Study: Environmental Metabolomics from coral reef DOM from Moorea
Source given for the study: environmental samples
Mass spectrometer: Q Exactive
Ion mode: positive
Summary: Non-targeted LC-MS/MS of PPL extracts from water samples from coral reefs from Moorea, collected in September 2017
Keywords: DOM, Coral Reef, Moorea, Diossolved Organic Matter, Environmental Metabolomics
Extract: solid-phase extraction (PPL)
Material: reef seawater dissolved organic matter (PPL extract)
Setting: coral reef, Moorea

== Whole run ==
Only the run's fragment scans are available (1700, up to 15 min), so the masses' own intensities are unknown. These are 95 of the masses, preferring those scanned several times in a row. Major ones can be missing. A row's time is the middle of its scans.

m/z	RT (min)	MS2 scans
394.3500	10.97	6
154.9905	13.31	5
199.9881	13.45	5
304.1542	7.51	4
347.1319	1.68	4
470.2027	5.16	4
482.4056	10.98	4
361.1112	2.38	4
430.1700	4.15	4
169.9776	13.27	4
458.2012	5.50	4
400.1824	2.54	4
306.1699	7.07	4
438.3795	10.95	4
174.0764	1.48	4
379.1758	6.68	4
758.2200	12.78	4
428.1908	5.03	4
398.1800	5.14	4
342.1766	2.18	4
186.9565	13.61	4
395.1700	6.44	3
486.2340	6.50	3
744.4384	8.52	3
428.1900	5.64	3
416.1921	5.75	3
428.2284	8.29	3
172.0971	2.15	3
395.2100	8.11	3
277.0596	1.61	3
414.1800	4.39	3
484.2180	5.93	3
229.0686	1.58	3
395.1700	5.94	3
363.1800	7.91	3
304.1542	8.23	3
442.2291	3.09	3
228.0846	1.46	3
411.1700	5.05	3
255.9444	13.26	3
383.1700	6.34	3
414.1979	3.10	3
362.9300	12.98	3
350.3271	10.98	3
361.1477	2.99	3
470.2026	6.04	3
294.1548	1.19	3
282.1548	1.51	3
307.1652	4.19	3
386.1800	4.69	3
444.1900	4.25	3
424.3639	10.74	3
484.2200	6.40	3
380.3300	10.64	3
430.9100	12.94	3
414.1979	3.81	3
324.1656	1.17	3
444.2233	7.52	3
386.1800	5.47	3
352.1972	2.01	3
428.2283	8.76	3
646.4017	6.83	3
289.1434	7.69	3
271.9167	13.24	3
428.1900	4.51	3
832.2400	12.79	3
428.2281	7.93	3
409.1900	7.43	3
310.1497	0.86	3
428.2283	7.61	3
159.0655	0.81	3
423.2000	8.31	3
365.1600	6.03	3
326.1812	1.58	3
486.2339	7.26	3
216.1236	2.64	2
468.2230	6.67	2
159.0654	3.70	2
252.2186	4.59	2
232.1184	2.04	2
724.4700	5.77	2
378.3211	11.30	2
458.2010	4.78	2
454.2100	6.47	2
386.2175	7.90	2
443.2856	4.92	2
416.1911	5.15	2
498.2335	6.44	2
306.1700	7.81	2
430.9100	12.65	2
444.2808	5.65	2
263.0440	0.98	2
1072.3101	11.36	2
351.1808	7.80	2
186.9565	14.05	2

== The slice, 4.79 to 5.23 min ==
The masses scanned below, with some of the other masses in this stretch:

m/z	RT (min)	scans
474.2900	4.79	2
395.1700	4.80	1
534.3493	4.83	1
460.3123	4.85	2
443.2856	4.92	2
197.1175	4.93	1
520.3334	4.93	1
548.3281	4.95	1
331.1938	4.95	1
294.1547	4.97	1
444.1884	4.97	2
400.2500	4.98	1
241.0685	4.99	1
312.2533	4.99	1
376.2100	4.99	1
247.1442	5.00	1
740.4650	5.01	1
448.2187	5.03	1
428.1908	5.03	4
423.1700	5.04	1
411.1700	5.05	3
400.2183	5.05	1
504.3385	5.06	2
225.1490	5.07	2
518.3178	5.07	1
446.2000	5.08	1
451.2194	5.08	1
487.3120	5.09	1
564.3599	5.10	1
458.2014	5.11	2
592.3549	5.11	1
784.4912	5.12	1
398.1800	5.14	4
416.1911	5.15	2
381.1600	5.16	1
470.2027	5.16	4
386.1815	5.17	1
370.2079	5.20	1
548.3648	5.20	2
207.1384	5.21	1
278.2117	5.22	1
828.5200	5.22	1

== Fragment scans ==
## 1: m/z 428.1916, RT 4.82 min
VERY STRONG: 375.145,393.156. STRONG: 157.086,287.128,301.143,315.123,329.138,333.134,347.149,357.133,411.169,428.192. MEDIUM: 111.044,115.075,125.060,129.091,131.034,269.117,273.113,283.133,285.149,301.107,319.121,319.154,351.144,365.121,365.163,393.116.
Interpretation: Likely formula C20H26O9 ([M+NH4]+, ion C20H30NO9+). Estimated probability 0.94.
Annotated peaks:
m/z 111.044 C6H7O2+
m/z 115.075 C6H11O2+
m/z 125.060 C7H9O2+
m/z 129.091 C7H13O2+
m/z 131.034 C5H7O4+
m/z 157.086 C8H13O3+
m/z 269.117 C17H17O3+
m/z 283.133 C18H19O3+
m/z 285.149 C18H21O3+
m/z 287.128 C17H19O4+
m/z 301.107 C17H17O5+
m/z 301.143 C18H21O4+
m/z 315.123 C18H19O5+
m/z 319.154 C18H23O5+
m/z 329.138 C19H21O5+
m/z 333.134 C18H21O6+
m/z 347.149 C19H23O6+
m/z 351.144 C18H23O7+ loss of C2H7NO2
m/z 357.133 C20H21O6+
m/z 375.145 C20H23O7+ loss of 2 H2O + NH3
m/z 393.156 C20H25O8+ loss of H2O + NH3
m/z 428.192 C20H30NO9+ (precursor)

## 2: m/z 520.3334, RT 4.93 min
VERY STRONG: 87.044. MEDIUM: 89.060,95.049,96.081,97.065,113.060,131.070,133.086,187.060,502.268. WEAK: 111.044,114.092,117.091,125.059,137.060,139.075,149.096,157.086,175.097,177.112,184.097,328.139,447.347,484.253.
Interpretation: [M+NH4]+ of C22H46O12; best candidate, uncertain: undecaethylene glycol, OCCOCCOCCOCCOCCOCCOCCOCCOCCOCCOCCO. Estimated probability 0.67. Class: Organooxygen compounds.
Annotated peaks:
m/z 87.044 C4H7O2+
m/z 89.060 C4H9O2+
m/z 95.049 C6H7O+
m/z 97.065 C6H9O+
m/z 111.044 C6H7O2+
m/z 113.060 C6H9O2+
m/z 131.070 C6H11O3+
m/z 133.086 C6H13O3+
m/z 157.086 C8H13O3+
m/z 175.097 C8H15O4+
m/z 177.112 C8H17O4+
m/z 187.060 C8H11O5+
Structure candidates for C22H46O12 [M+NH4]+, most likely first:
undecaethylene glycol, OCCOCCOCCOCCOCCOCCOCCOCCOCCOCCOCCO (0.67)
not listed (0.33)

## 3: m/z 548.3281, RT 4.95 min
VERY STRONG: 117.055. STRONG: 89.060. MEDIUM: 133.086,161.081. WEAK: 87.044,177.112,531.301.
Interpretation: [M+NH4]+ of C23H46O13, probably COC(=O)COCCOCCOCCOCCOCCOCCOCCOCCOCCOCCO. Estimated probability 0.73. Class: Carboxylic acids and derivatives.
Annotated peaks:
m/z 87.044 C4H7O2+
m/z 89.060 C4H9O2+
m/z 117.055 C5H9O3+
m/z 133.086 C6H13O3+
m/z 161.081 C7H13O4+
m/z 177.112 C8H17O4+
Structure candidates for C23H46O13 [M+NH4]+, most likely first:
COC(=O)COCCOCCOCCOCCOCCOCCOCCOCCOCCOCCO (0.73)
O=C(O)CCOCCOCCOCCOCCOCCOCCOCCOCCOCCOCCO (0.04)
not listed (0.23)

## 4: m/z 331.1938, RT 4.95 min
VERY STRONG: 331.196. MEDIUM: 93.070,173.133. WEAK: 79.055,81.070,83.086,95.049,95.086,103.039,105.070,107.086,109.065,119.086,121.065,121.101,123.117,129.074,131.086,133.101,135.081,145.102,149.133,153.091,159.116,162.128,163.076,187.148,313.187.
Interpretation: By mass alone: 173.133 C13H17+, 162.128 C11H16N+, 153.091 C9H13O2+, 149.133 C11H17+, 145.102 C11H13+, 133.101 C10H13+, 131.086 C10H11+, 123.117 C9H15+, 121.101 C9H13+, 121.065 C8H9O+, 119.086 C9H11+, 109.065 C7H9O+, 107.086 C8H11+, 105.070 C8H9+, 103.039 C4H7O3+, 95.086 C7H11+, 95.049 C6H7O+, 93.070 C7H9+, 83.086 C6H11+, 81.070 C6H9+, 79.055 C6H7+. Candidate ion formulas, none certain: C20H28ClN2+, score 0.38; C17H31O4S+, score 0.26. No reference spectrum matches.

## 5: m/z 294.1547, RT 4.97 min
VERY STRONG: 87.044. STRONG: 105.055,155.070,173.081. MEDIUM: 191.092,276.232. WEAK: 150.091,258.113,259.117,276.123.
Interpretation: [M+NH4]+ of C12H20O7; best candidate, uncertain: 3R-[3R-(3R-Hydroxybutyryloxy)-butyryloxy)buteric acid, CC(O)CC(=O)OC(C)CC(=O)OC(C)CC(=O)O. Estimated probability 0.70. Class: Carboxylic acids and derivatives.
Annotated peaks:
m/z 87.044 C4H7O2+
m/z 105.055 C4H9O3+
m/z 150.091 C9H12NO+
m/z 155.070 C8H11O3+
m/z 173.081 C8H13O4+
m/z 191.092 C8H15O5+
m/z 259.117 C12H19O6+ loss of H2O + NH3
Structure candidates for C12H20O7 [M+NH4]+, most likely first:
3R-[3R-(3R-Hydroxybutyryloxy)-butyryloxy)buteric acid, CC(O)CC(=O)OC(C)CC(=O)OC(C)CC(=O)O (0.70)
not listed (0.30)

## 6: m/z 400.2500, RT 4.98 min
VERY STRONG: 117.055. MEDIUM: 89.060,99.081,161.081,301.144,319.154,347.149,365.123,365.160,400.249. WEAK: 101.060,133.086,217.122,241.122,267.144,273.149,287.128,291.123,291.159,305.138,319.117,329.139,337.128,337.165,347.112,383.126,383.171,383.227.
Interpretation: By mass alone: 161.081 C7H13O4+, 133.086 C6H13O3+, 117.055 C5H9O3+, 101.060 C5H9O2+, 99.081 C6H11O+, 89.060 C4H9O2+. Formula: undetermined. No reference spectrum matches.

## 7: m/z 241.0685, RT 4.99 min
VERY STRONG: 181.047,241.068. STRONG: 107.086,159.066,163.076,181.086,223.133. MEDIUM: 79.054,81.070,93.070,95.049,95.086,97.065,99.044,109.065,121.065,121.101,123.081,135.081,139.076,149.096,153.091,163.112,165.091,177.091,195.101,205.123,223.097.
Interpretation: Tentatively triacetin, CC(=O)OCC(COC(C)=O)OC(C)=O or a related isomer (C9H14O6, [M+Na]+). Estimated probability 0.61.
Annotated peaks:
m/z 79.054 C6H7+
m/z 81.070 C6H9+
m/z 93.070 C7H9+
m/z 95.049 C6H7O+
m/z 95.086 C7H11+
m/z 97.065 C6H9O+
m/z 99.044 C5H7O2+
m/z 109.065 C7H9O+
m/z 121.065 C8H9O+
m/z 123.081 C8H11O+
m/z 139.076 C8H11O2+
m/z 159.066 C7H11O4+ loss of C2H3NaO2
m/z 181.047 C7H10NaO4+ loss of C2H4O2
m/z 241.068 C9H14NaO6+ (precursor)

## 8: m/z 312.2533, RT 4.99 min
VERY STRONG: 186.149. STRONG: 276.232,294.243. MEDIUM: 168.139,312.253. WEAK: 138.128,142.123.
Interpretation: Likely formula C18H33NO3 ([M+H]+, ion C18H34NO3+). Estimated probability 0.87.
Annotated peaks:
m/z 168.139 C10H18NO+
m/z 186.149 C10H20NO2+
m/z 276.232 C18H30NO+ loss of 2 H2O
m/z 294.243 C18H32NO2+ loss of H2O
m/z 312.253 C18H34NO3+ (precursor)

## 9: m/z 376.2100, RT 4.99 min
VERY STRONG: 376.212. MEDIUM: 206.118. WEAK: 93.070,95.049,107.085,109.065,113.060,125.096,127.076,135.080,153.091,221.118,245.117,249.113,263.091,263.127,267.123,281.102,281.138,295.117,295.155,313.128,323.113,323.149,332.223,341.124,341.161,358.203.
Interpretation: By mass alone: 153.091 C9H13O2+, 135.080 C9H11O+, 127.076 C7H11O2+, 125.096 C8H13O+, 113.060 C6H9O2+, 109.065 C7H9O+, 107.085 C8H11+, 95.049 C6H7O+, 93.070 C7H9+. Formula: undetermined. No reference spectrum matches.

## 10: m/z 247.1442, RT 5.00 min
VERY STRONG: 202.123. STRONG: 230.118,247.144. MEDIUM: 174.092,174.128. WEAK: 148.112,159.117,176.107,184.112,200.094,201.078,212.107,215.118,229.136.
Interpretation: Ion formula C14H19N2O2+; adduct and structure open. Estimated probability 1.00.
Annotated peaks:
m/z 174.092 C11H12NO+ loss of C3H7NO
m/z 174.128 C12H16N+ loss of C2H3NO2
m/z 176.107 C11H14NO+ loss of C3H5NO
m/z 202.123 C13H16NO+ loss of CH3NO
m/z 212.107 C14H14NO+ loss of H2O + NH3
m/z 215.118 C13H15N2O+ loss of CH4O
m/z 230.118 C14H16NO2+ loss of NH3
m/z 247.144 C14H19N2O2+ (precursor)

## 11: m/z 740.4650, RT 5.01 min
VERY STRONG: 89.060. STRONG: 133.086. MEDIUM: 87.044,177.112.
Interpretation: [M+NH4]+ of C32H66O17, probably HO-PEG16-OH, OCCOCCOCCOCCOCCOCCOCCOCCOCCOCCOCCOCCOCCOCCOCCOCCO. Estimated probability 0.84. Class: Organooxygen compounds.
Annotated peaks:
m/z 87.044 C4H7O2+
m/z 89.060 C4H9O2+
m/z 133.086 C6H13O3+
m/z 177.112 C8H17O4+
Structure candidates for C32H66O17 [M+NH4]+, most likely first:
HO-PEG16-OH, OCCOCCOCCOCCOCCOCCOCCOCCOCCOCCOCCOCCOCCOCCOCCOCCO (0.84)
not listed (0.16)

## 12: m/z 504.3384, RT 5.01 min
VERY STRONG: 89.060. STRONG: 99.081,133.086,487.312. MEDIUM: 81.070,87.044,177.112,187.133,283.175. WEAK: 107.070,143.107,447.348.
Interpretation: Likely formula C22H46O11 ([M+NH4]+, ion C22H50NO11+). Estimated probability 0.99. Class: Organooxygen compounds.
Annotated peaks:
m/z 81.070 C6H9+
m/z 87.044 C4H7O2+
m/z 89.060 C4H9O2+
m/z 99.081 C6H11O+
m/z 107.070 C4H11O3+
m/z 133.086 C6H13O3+
m/z 143.107 C8H15O2+
m/z 177.112 C8H17O4+
m/z 187.133 C10H19O3+
m/z 283.175 C12H27O7+
m/z 487.312 C22H47O11+ loss of NH3

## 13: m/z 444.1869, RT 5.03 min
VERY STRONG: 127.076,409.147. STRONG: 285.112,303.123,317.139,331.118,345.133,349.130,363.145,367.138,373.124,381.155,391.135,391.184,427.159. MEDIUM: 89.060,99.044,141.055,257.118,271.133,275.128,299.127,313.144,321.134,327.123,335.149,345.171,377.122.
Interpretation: Ion formula C20H30NO10+; adduct and structure open. Estimated probability 1.00.
Annotated peaks:
m/z 89.060 C4H9O2+
m/z 99.044 C5H7O2+
m/z 127.076 C7H11O2+
m/z 141.055 C7H9O3+
m/z 271.133 C17H19O3+
m/z 275.128 C16H19O4+
m/z 285.112 C17H17O4+
m/z 299.127 C18H19O4+
m/z 303.123 C17H19O5+
m/z 313.144 C19H21O4+
m/z 317.139 C18H21O5+
m/z 321.134 C17H21O6+
m/z 327.123 C19H19O5+
m/z 331.118 C18H19O6+
m/z 335.149 C18H23O6+
m/z 345.133 C19H21O6+
m/z 349.130 C18H21O7+
m/z 363.145 C19H23O7+
m/z 381.155 C19H25O8+ loss of CH5NO2
m/z 391.184 C17H29NO9+•

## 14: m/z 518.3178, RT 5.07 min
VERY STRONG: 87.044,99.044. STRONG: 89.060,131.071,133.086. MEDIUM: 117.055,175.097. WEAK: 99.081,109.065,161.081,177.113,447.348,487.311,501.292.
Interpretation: Likely formula C22H44O12 ([M+NH4]+, ion C22H48NO12+). Estimated probability 0.99. Class: Carboxylic acids and derivatives.
Annotated peaks:
m/z 87.044 C4H7O2+
m/z 89.060 C4H9O2+
m/z 99.044 C5H7O2+
m/z 99.081 C6H11O+
m/z 117.055 C5H9O3+
m/z 131.071 C6H11O3+
m/z 133.086 C6H13O3+
m/z 161.081 C7H13O4+
m/z 175.097 C8H15O4+
m/z 177.113 C8H17O4+
m/z 501.292 C22H45O12+ loss of NH3
Structure candidates for C22H44O12 [M+NH4]+, most likely first:
COC(=O)CCOCCOCCOCCOCCOCCOCCOCCOCCOCCO (0.47)
COCCOCCOCCOCCOCCOCCOCCOCCOCCOCCC(=O)O (0.04)
not listed (0.49)

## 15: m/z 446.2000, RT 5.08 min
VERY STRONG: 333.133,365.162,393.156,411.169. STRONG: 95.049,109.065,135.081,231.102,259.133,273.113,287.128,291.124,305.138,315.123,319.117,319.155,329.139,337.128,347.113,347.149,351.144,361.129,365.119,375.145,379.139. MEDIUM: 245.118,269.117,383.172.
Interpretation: By mass alone: 135.081 C9H11O+, 109.065 C7H9O+, 95.049 C6H7O+. Formula: undetermined. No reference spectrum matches.

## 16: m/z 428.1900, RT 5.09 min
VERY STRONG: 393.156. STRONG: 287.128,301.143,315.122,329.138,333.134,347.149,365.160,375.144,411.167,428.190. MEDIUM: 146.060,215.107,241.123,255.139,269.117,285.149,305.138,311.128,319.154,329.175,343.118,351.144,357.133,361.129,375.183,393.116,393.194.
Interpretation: Ion formula C20H30NO9+; adduct and structure open. Estimated probability 1.00.
Annotated peaks:
m/z 215.107 C14H15O2+
m/z 255.139 C17H19O2+
m/z 269.117 C17H17O3+
m/z 285.149 C18H21O3+
m/z 287.128 C17H19O4+
m/z 301.143 C18H21O4+
m/z 305.138 C17H21O5+
m/z 311.128 C19H19O4+
m/z 315.122 C18H19O5+
m/z 319.154 C18H23O5+
m/z 329.138 C19H21O5+
m/z 333.134 C18H21O6+
m/z 343.118 C19H19O6+
m/z 347.149 C19H23O6+
m/z 351.144 C18H23O7+ loss of C2H7NO2
m/z 357.133 C20H21O6+
m/z 361.129 C19H21O7+
m/z 365.160 C19H25O7+ loss of CH5NO2
m/z 375.144 C20H23O7+ loss of 2 H2O + NH3
m/z 393.156 C20H25O8+ loss of H2O + NH3
m/z 428.190 C20H30NO9+ (precursor)

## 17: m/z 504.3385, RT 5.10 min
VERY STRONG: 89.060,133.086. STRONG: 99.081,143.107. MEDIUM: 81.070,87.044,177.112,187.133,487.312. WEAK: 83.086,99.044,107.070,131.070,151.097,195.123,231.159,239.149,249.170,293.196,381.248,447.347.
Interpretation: Likely formula C22H46O11 ([M+NH4]+, ion C22H50NO11+). Estimated probability 1.00. Class: Organooxygen compounds.
Annotated peaks:
m/z 81.070 C6H9+
m/z 83.086 C6H11+
m/z 87.044 C4H7O2+
m/z 89.060 C4H9O2+
m/z 99.081 C6H11O+
m/z 107.070 C4H11O3+
m/z 133.086 C6H13O3+
m/z 143.107 C8H15O2+
m/z 177.112 C8H17O4+
m/z 187.133 C10H19O3+
m/z 195.123 C8H19O5+
m/z 231.159 C12H23O4+
m/z 239.149 C10H23O6+
m/z 249.170 C12H25O5+
m/z 487.312 C22H47O11+ loss of NH3

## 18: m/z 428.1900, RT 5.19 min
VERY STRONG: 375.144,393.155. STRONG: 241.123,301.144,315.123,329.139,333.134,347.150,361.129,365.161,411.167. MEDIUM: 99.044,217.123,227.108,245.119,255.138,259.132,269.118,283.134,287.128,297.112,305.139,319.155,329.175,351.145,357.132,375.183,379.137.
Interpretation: Likely formula C20H26O9 ([M+NH4]+, ion C20H30NO9+). Estimated probability 0.99.
Annotated peaks:
m/z 99.044 C5H7O2+
m/z 217.123 C14H17O2+
m/z 227.108 C15H15O2+
m/z 255.138 C17H19O2+
m/z 259.132 C16H19O3+
m/z 269.118 C17H17O3+
m/z 283.134 C18H19O3+
m/z 287.128 C17H19O4+
m/z 297.112 C18H17O4+
m/z 301.144 C18H21O4+
m/z 305.139 C17H21O5+
m/z 315.123 C18H19O5+
m/z 319.155 C18H23O5+
m/z 329.139 C19H21O5+
m/z 333.134 C18H21O6+
m/z 347.150 C19H23O6+
m/z 351.145 C18H23O7+ loss of C2H7NO2
m/z 361.129 C19H21O7+
m/z 365.161 C19H25O7+ loss of CH5NO2
m/z 375.144 C20H23O7+ loss of 2 H2O + NH3
m/z 393.155 C20H25O8+ loss of H2O + NH3

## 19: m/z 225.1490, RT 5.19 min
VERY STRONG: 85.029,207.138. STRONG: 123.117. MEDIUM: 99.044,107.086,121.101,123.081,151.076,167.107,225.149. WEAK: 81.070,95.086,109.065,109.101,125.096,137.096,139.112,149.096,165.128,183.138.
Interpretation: Likely formula C13H20O3 ([M+H]+, ion C13H21O3+). Estimated probability 0.96.
Annotated peaks:
m/z 81.070 C6H9+
m/z 85.029 C4H5O2+
m/z 95.086 C7H11+
m/z 99.044 C5H7O2+
m/z 107.086 C8H11+
m/z 109.065 C7H9O+
m/z 109.101 C8H13+
m/z 121.101 C9H13+
m/z 123.081 C8H11O+
m/z 123.117 C9H15+
m/z 125.096 C8H13O+
m/z 139.112 C9H15O+ loss of C4H6O2
m/z 149.096 C10H13O+ loss of C3H8O2
m/z 151.076 C9H11O2+ loss of C4H10O
m/z 165.128 C11H17O+ loss of C2H4O2
m/z 167.107 C10H15O2+ loss of C3H6O
m/z 183.138 C11H19O2+ loss of C2H2O
m/z 207.138 C13H19O2+ loss of H2O
m/z 225.149 C13H21O3+ (precursor)

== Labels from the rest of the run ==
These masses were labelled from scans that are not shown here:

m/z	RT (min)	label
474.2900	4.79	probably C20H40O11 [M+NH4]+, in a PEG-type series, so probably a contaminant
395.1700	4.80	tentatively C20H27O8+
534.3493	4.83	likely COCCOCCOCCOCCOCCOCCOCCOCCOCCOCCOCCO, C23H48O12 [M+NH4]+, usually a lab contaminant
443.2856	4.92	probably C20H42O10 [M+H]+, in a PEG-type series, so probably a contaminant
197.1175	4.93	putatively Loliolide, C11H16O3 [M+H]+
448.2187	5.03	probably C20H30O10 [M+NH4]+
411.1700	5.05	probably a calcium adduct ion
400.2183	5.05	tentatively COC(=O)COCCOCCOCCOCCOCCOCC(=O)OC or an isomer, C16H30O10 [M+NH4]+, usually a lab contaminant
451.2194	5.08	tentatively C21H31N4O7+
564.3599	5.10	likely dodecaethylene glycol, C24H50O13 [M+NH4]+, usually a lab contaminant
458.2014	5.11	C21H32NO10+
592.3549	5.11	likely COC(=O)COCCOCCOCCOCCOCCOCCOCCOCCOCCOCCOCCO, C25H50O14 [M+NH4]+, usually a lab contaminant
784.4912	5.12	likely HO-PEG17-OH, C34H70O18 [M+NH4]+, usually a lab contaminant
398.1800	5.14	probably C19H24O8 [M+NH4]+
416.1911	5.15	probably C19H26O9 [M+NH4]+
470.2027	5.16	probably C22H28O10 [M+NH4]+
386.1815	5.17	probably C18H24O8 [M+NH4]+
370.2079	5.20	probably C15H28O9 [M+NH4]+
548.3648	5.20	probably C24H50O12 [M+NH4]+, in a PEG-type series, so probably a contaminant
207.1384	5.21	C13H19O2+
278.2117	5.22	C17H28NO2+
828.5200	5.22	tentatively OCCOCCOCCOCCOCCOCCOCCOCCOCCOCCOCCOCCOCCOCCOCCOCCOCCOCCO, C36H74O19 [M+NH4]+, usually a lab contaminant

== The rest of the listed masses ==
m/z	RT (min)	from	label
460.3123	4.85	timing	probably [M+NH4]+ of the molecule that gives 443.2856 (C20H42O10), in a PEG-type series, so probably a contaminant
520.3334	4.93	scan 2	tentatively undecaethylene glycol, C22H46O12 [M+NH4]+, usually a lab contaminant
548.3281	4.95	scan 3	likely COC(=O)COCCOCCOCCOCCOCCOCCOCCOCCOCCOCCO, C23H46O13 [M+NH4]+, usually a lab contaminant
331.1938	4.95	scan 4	unassigned
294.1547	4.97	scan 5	tentatively 3R-[3R-(3R-Hydroxybutyryloxy)-butyryloxy)buteric acid, C12H20O7 [M+NH4]+
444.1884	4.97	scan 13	C20H30NO10+
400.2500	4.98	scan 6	unassigned
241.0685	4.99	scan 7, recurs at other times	tentatively triacetin or an isomer, C9H14O6 [M+Na]+ (perhaps background, or a peak's tail)
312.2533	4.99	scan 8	probably C18H33NO3 [M+H]+
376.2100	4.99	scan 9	unassigned
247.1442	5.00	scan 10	C14H19N2O2+
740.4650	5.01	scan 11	likely HO-PEG16-OH, C32H66O17 [M+NH4]+, usually a lab contaminant
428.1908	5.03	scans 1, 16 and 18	probably C20H26O9 [M+NH4]+
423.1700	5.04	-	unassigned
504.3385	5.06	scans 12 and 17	probably C22H46O11 [M+NH4]+, in a PEG-type series, so probably a contaminant
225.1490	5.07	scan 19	probably C13H20O3 [M+H]+
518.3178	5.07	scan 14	probably C22H44O12 [M+NH4]+, in a PEG-type series, so probably a contaminant
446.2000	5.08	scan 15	unassigned
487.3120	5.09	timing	probably [M+H]+ of the molecule that gives 504.3385 (C22H46O11), in a PEG-type series, so probably a contaminant
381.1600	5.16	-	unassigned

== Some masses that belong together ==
- At 4.92 min, 2 masses probably come from one molecule, C20H42O10, in a PEG-type series, so probably a contaminant: 443.2856 [M+H]+ and 460.3123 [M+NH4]+.
- At 5.06 min, 2 masses probably come from one molecule, C22H46O11, in a PEG-type series, so probably a contaminant: 504.3385 [M+NH4]+ and 487.3120 [M+H]+.